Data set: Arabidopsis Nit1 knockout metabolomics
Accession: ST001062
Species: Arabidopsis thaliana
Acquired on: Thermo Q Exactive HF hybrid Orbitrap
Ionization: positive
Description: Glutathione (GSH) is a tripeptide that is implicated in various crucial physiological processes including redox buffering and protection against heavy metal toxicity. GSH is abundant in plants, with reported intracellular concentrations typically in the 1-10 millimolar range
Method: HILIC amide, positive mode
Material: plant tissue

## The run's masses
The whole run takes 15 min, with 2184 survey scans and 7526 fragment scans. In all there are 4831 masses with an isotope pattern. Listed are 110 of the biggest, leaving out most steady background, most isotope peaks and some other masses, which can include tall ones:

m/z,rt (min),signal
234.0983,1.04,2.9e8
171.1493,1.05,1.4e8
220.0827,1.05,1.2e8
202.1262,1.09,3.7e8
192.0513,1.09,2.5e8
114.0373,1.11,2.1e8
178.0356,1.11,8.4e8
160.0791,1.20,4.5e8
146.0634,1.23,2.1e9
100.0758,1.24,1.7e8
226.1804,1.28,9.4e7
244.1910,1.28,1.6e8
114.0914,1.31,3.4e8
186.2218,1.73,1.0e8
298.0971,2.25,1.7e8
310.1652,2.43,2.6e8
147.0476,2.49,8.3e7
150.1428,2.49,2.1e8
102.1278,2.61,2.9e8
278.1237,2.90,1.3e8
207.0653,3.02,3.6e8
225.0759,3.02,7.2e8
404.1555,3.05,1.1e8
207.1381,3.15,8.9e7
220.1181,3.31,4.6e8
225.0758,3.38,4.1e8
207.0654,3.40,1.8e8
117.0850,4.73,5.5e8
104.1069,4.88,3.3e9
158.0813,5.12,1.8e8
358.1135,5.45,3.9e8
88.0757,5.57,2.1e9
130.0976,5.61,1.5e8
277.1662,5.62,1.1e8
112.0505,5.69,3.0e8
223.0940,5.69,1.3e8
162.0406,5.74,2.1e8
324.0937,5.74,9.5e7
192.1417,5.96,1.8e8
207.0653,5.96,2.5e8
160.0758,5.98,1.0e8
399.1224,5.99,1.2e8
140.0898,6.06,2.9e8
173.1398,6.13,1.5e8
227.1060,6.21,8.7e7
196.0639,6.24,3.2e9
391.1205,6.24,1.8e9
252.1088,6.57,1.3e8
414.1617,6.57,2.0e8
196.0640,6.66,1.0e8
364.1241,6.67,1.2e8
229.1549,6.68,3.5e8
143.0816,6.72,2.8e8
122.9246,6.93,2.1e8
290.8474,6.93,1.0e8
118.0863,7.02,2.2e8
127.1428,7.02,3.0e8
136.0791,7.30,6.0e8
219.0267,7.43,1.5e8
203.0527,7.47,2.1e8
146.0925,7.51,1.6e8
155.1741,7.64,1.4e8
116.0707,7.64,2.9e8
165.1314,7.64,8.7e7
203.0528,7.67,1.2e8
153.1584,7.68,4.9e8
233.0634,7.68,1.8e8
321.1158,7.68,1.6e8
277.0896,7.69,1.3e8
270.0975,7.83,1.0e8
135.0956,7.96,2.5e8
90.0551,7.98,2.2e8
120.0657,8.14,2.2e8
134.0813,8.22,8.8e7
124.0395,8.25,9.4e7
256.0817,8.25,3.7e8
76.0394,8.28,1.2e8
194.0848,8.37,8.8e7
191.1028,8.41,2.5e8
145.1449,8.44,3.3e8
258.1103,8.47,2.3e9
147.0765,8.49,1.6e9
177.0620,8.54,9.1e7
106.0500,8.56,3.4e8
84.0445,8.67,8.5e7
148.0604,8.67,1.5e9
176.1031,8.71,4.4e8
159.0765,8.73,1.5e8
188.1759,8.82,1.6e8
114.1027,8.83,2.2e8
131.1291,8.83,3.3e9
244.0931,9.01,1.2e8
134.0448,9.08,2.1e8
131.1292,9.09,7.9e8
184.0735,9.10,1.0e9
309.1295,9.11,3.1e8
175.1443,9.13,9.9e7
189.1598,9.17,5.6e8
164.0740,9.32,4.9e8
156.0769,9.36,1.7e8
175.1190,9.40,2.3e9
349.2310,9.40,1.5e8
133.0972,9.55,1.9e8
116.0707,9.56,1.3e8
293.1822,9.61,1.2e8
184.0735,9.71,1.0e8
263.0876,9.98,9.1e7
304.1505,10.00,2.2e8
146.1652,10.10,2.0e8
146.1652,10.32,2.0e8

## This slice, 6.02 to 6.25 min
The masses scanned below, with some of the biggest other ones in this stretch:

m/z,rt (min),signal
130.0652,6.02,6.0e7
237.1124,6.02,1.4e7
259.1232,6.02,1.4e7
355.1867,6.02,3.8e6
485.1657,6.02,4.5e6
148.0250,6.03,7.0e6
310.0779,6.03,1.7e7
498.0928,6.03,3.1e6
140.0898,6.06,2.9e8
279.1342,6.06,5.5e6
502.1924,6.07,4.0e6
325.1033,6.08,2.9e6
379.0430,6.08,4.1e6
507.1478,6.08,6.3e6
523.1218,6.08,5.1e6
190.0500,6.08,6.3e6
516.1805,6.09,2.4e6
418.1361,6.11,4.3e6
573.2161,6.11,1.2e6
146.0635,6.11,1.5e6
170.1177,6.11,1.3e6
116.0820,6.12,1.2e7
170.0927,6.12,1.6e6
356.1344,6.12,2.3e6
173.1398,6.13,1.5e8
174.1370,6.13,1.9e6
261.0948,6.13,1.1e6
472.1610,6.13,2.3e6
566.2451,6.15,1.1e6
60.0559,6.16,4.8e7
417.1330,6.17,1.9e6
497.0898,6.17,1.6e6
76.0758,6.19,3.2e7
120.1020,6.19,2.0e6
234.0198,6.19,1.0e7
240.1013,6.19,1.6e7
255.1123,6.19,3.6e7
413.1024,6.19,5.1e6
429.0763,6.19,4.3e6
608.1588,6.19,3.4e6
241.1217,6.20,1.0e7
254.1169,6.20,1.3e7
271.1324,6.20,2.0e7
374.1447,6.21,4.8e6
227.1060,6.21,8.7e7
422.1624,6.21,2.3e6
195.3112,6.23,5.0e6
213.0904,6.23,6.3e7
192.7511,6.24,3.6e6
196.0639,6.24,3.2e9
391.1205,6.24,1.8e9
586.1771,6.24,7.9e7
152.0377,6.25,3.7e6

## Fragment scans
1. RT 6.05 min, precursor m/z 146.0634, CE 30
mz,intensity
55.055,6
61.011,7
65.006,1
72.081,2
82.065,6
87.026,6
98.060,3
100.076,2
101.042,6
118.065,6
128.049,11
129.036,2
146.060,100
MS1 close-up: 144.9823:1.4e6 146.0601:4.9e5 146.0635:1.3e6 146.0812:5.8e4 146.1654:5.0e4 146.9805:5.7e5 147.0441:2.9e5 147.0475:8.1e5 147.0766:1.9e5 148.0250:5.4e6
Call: Mass differences fit NH3 to 129.036, CH3NO to 101.042, CH4S to 98.060. Fragments with one fitting formula: 100.076 C5H10NO+, 98.060 C5H8NO+, 82.065 C5H8N+, 72.081 C4H10N+, 55.055 C4H7+.

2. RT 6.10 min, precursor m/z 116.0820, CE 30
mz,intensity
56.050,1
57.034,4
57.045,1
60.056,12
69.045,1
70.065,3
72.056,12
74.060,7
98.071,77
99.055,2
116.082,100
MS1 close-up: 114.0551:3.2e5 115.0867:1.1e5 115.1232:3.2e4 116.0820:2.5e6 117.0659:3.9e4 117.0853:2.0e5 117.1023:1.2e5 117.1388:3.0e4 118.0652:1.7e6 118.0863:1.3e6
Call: Assigned ions: 99.055 C4H7N2O+, 98.071 C4H8N3+, 74.060 C3H8NO+, 57.034 C3H5O+. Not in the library, but it fragments like 3-Guanidinopropionic acid (N=C(N)NCCC(=O)O) offset by -15.9949 = -O. That gives C4H9N3O ([M+H]+). The scaffold is a hypothesis.

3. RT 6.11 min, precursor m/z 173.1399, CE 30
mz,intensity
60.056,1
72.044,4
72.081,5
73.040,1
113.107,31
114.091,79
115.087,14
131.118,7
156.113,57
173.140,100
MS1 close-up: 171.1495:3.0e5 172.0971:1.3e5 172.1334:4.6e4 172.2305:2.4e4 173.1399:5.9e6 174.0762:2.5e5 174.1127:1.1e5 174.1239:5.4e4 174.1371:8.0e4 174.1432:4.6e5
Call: [M+H]+, C7H16N4O, CC(=O)NCCCCN=C(N)N, Acetylagmatine [level 2] Isomers are not excluded.

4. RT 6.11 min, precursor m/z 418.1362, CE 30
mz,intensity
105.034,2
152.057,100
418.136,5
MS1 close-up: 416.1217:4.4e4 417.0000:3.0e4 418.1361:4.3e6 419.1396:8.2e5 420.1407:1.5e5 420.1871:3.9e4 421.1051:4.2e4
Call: Likely formula C18H19N5O7 ([M+H]+, ion C18H20N5O7+).

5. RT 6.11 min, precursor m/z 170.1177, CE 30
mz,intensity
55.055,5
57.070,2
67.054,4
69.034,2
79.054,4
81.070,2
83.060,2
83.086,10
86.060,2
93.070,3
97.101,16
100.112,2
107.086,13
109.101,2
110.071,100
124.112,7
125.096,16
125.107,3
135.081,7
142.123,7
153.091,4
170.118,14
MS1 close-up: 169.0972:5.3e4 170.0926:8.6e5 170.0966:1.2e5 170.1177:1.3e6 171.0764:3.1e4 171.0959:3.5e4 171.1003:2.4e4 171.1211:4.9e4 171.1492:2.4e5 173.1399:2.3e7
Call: Mass differences fit CH3NO to 125.096. Composition C9H16NO2+; not identified further.

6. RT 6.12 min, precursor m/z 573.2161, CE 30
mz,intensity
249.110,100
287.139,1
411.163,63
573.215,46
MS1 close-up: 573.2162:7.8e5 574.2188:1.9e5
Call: Assigned product ions: 411.163 C18H28NaO9+, 249.110 C12H18NaO4+. Composition C24H38NaO14+; not identified further.

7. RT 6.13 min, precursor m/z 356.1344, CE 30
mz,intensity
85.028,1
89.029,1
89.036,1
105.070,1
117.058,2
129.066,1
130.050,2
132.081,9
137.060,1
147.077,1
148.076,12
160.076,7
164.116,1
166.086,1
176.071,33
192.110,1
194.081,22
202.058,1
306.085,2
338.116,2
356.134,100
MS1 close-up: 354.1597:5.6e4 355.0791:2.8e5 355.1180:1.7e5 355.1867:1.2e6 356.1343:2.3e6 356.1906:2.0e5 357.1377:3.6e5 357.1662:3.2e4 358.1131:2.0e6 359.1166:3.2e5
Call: Mass differences fit C6H10O5 to 194.081, C6H12O6 to 176.071. Best ion formula, uncertain: C16H22NO8+.

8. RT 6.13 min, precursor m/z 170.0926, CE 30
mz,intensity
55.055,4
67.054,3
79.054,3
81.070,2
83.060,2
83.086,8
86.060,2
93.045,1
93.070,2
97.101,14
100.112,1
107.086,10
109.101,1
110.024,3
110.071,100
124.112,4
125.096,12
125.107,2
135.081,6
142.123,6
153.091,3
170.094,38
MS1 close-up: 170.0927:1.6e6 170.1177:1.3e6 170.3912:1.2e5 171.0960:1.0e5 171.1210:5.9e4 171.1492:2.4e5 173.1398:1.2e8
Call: Mass differences fit C2H4O2 to 110.071. Peaks explained: 110.071 C5H8N3+, 83.086 C6H11+. Likely Histidine methyl ester, COC(=O)C(N)Cc1c[nH]cn1 (C7H11N3O2, [M+H]+). The spectrum may be mixed.
Chance of each structure for C7H11N3O2 [M+H]+:
- 78% Histidine methyl ester, COC(=O)C(N)Cc1c[nH]cn1
- 22% none of these

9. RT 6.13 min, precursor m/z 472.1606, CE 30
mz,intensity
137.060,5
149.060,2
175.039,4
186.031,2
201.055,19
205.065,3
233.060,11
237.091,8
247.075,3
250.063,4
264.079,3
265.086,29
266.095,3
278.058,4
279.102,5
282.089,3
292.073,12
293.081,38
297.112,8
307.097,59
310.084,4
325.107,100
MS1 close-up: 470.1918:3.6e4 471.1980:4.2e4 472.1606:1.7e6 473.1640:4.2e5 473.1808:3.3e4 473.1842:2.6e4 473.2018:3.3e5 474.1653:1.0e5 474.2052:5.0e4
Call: Composition C24H26NO9+; not identified further.

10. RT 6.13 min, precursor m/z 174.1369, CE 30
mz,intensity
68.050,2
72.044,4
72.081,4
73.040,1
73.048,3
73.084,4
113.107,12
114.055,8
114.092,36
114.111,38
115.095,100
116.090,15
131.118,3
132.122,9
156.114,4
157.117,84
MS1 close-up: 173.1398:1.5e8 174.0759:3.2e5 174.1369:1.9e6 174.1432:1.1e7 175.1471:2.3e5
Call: Fragments with one fitting formula: 114.092 C6H12NO+, 113.107 C6H13N2+. The spectrum may be mixed.

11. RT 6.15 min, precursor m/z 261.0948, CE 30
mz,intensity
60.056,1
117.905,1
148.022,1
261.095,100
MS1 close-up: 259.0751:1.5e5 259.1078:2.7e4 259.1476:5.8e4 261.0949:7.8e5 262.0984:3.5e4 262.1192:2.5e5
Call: Composition C9H18NaO7+; not identified further. This ion alone may not settle the call.

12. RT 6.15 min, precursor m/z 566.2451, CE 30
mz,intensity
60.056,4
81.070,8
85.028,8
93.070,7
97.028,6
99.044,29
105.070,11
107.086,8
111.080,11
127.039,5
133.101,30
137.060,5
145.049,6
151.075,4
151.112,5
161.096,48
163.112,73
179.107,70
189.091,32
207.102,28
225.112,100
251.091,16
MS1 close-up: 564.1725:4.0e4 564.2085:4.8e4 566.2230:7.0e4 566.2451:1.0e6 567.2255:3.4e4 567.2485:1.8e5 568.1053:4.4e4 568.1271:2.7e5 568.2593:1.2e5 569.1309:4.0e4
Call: Likely formula C24H36O14 ([M+NH4]+, ion C24H40NO14+).

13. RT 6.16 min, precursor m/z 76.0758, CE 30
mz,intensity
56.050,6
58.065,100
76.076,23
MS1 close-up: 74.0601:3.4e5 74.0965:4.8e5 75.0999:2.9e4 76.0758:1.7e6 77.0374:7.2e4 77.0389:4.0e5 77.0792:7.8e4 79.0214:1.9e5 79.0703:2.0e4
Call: Mass differences fit H2O to 58.065. Likely N-Methylethanolamine, CNCCO (C3H9NO, [M+H]+). Likely class: Organonitrogen compounds.
Chance of each structure for C3H9NO [M+H]+:
- 74% N-Methylethanolamine, CNCCO
- 4% Trimethylamine N-oxide, C[N+](C)(C)[O-]
- 22% none of these

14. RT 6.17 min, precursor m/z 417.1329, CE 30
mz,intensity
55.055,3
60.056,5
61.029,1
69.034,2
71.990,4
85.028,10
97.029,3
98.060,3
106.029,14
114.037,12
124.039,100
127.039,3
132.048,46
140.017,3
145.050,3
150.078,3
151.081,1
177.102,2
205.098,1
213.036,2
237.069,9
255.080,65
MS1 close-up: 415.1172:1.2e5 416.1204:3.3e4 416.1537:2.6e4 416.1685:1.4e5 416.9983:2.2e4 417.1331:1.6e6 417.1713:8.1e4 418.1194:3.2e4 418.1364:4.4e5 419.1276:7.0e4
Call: Mass differences fit C6H10O5 to 255.080. Best ion formula, uncertain: C17H25N2O8S+.
Chance of each structure for C17H24N2O8S [M+H]+:
- 16% O=C(OCCCCC(=NO)SC1OC(CO)C(O)C(O)C1O)c1cccnc1 (in silico)
- 84% none of these

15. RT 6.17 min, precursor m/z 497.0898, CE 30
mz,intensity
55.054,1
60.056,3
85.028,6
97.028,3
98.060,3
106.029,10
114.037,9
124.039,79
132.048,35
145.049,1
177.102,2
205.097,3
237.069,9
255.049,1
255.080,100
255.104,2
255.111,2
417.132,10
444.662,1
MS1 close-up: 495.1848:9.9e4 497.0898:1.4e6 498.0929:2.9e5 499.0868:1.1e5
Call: Assigned ions: 255.080 C11H15N2O3S+, 124.039 C6H6NO2+. Likely formula C17H24N2O11S2 ([M+H]+, ion C17H25N2O11S2+).
Chance of each structure for C17H24N2O11S2 [M+H]+:
- 22% O=C(OCCCCC(=NOS(=O)(=O)O)SC1OC(CO)C(O)C(O)C1O)c1cccnc1 (in silico)
- 78% none of these

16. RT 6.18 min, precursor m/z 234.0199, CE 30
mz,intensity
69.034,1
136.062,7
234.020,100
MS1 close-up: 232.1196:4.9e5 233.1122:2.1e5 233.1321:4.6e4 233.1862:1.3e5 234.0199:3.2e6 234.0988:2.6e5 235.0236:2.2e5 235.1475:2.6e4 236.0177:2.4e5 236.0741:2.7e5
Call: Composition C6H13KNO4S+; not identified further. This ion alone may not settle the call.

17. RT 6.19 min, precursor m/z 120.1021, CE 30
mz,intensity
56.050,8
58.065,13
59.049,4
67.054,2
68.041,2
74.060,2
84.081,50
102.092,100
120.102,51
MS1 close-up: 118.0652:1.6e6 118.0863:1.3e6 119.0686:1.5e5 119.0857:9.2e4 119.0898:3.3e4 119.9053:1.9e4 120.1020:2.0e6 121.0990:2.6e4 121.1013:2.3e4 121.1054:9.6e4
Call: Mass differences fit H2O to 102.092, 2 H2O to 84.081. Likely 1-(2-hydroxyethylamino)propan-2-ol, CC(O)CNCCO (C5H13NO2, [M+H]+). Likely class: Organonitrogen compounds.
Chance of each structure for C5H13NO2 [M+H]+:
- 75% 1-(2-hydroxyethylamino)propan-2-ol, CC(O)CNCCO
- 25% none of these

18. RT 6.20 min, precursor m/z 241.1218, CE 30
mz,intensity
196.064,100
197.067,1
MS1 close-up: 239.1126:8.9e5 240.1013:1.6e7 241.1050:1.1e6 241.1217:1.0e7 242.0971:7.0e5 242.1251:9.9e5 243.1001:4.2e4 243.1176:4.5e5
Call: Mass differences fit C2H7N to 196.064. Best ion formula, uncertain: C8H21N2O4S+. A better scan would help confirm this.

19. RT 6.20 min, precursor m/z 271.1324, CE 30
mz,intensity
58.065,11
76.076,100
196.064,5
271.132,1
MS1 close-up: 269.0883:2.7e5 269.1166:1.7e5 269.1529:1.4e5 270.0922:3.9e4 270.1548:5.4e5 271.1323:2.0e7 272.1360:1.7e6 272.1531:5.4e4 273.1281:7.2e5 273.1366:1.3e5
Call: Best ion formula, uncertain: C9H23N2O5S+.

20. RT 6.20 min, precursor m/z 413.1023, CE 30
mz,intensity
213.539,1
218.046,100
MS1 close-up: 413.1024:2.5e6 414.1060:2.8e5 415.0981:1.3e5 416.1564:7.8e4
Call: Comes out with scan 16, and together they fit one molecule, C6H13NO4S, as [M+K]+ there and [2M+Na]+ here. Tentatively MES, O=S(=O)(O)CCN1CCOCC1 or a related isomer (C6H13NO4S, [2M+Na]+). This ion alone may not settle the call.

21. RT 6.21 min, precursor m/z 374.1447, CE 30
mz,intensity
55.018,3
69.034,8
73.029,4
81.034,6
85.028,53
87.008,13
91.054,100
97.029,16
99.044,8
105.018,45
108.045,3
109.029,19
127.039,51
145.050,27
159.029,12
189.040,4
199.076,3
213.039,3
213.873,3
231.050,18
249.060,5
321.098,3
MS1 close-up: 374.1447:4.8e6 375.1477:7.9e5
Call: Assigned ions: 127.039 C6H7O3+, 105.018 C3H5O4+, 91.054 C7H7+, 85.028 C4H5O2+. Tentatively O=C(O)CC(=O)OCC1OC(OCc2ccccc2)C(O)C(O)C1O or a related isomer (C16H20O9, [M+NH4]+). Likely class: Organooxygen compounds.

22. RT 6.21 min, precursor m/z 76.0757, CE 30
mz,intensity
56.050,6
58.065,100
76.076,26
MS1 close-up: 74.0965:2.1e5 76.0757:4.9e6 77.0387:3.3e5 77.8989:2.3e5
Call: Appears at about the same time as scan 19, which has this ion among its fragments, so it may be a piece formed before the scan. Going by this scan only: Mass differences fit H2O to 58.065. Likely N-Methylethanolamine, CNCCO (C3H9NO, [M+H]+).
Chance of each structure for C3H9NO [M+H]+:
- 74% N-Methylethanolamine, CNCCO
- 4% Trimethylamine N-oxide, C[N+](C)(C)[O-]
- 22% none of these

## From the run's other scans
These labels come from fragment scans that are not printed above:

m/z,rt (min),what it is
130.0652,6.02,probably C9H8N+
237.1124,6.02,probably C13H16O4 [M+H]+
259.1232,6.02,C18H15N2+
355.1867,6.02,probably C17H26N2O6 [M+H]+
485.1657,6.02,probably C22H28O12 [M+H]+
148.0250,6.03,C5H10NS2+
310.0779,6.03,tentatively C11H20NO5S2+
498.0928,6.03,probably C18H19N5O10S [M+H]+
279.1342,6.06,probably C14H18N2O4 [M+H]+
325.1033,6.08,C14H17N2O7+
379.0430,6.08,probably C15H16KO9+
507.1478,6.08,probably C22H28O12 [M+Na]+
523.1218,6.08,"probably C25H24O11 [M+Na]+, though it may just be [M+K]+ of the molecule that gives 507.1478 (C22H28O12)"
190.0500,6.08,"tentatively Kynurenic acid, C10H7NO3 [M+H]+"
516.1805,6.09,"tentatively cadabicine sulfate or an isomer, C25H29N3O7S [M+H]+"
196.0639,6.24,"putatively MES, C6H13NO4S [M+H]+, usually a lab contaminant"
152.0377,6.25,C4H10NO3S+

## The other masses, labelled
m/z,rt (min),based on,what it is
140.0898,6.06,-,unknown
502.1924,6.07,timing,probably [M+NH4]+ of the molecule that gives 507.1478 (C22H28O12)
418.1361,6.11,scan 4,probably C18H19N5O7 [M+H]+
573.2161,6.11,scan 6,C24H38NaO14+
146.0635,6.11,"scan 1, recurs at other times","unknown (perhaps background, or a peak's tail)"
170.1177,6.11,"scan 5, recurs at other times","probably C9H16NO2+ (perhaps background, or a peak's tail)"
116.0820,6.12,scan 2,probably C4H9N3O [M+H]+
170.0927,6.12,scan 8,"likely Histidine methyl ester, C7H11N3O2 [M+H]+ (the spectrum may be mixed)"
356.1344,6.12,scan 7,tentatively C16H22NO8+
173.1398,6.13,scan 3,"putatively Acetylagmatine, C7H16N4O [M+H]+"
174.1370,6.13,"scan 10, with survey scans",probably an isotope peak of 173.1398
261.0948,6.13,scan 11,probably C9H18NaO7+
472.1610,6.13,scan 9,C24H26NO9+
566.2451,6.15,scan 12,probably C24H36O14 [M+NH4]+
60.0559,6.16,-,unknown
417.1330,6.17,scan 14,tentatively C17H25N2O8S+
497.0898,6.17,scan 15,probably C17H24N2O11S2 [M+H]+
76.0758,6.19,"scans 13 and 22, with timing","likely N-Methylethanolamine, C3H9NO [M+H]+, though it may just be an in-source fragment of the molecule that gives 271.1324 (tentatively C9H23N2O5S+)"
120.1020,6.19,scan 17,"likely 1-(2-hydroxyethylamino)propan-2-ol, C5H13NO2 [M+H]+"
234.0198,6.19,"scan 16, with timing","probably [M+K]+ of the molecule that gives 413.1024 (tentatively MES or an isomer), usually a lab contaminant"
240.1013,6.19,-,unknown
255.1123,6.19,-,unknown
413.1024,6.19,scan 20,"tentatively MES or an isomer, C6H13NO4S [2M+Na]+, usually a lab contaminant"
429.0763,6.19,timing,"probably [2M+K]+ of the molecule that gives 413.1024 (tentatively MES or an isomer), usually a lab contaminant"
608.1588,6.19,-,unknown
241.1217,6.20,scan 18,tentatively C8H21N2O4S+
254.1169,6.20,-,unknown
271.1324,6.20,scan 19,tentatively C9H23N2O5S+
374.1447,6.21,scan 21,"tentatively O=C(O)CC(=O)OCC1OC(OCc2ccccc2)C(O)C(O)C1O or an isomer, C16H20O9 [M+NH4]+"
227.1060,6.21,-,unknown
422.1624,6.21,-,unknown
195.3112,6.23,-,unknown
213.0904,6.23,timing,"probably [M+NH4]+ of the molecule that gives 196.0639 (putatively MES), usually a lab contaminant"
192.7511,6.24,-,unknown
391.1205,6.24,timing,"probably [2M+H]+ of the molecule that gives 196.0639 (putatively MES), usually a lab contaminant"
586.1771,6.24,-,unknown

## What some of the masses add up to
- At 6.08 min, 2 masses probably come from one molecule, C22H28O12: 507.1478 [M+Na]+ and 502.1924 [M+NH4]+.
- At 6.19 min, 3 masses probably come from one molecule, tentatively MES or an isomer (C6H13NO4S), usually a lab contaminant: 413.1024 [2M+Na]+, 234.0198 [M+K]+ and 429.0763 [2M+K]+.
- At 6.24 min, 3 masses probably come from one molecule, putatively MES (C6H13NO4S), usually a lab contaminant: 196.0639 [M+H]+, 213.0904 [M+NH4]+ and 391.1205 [2M+H]+.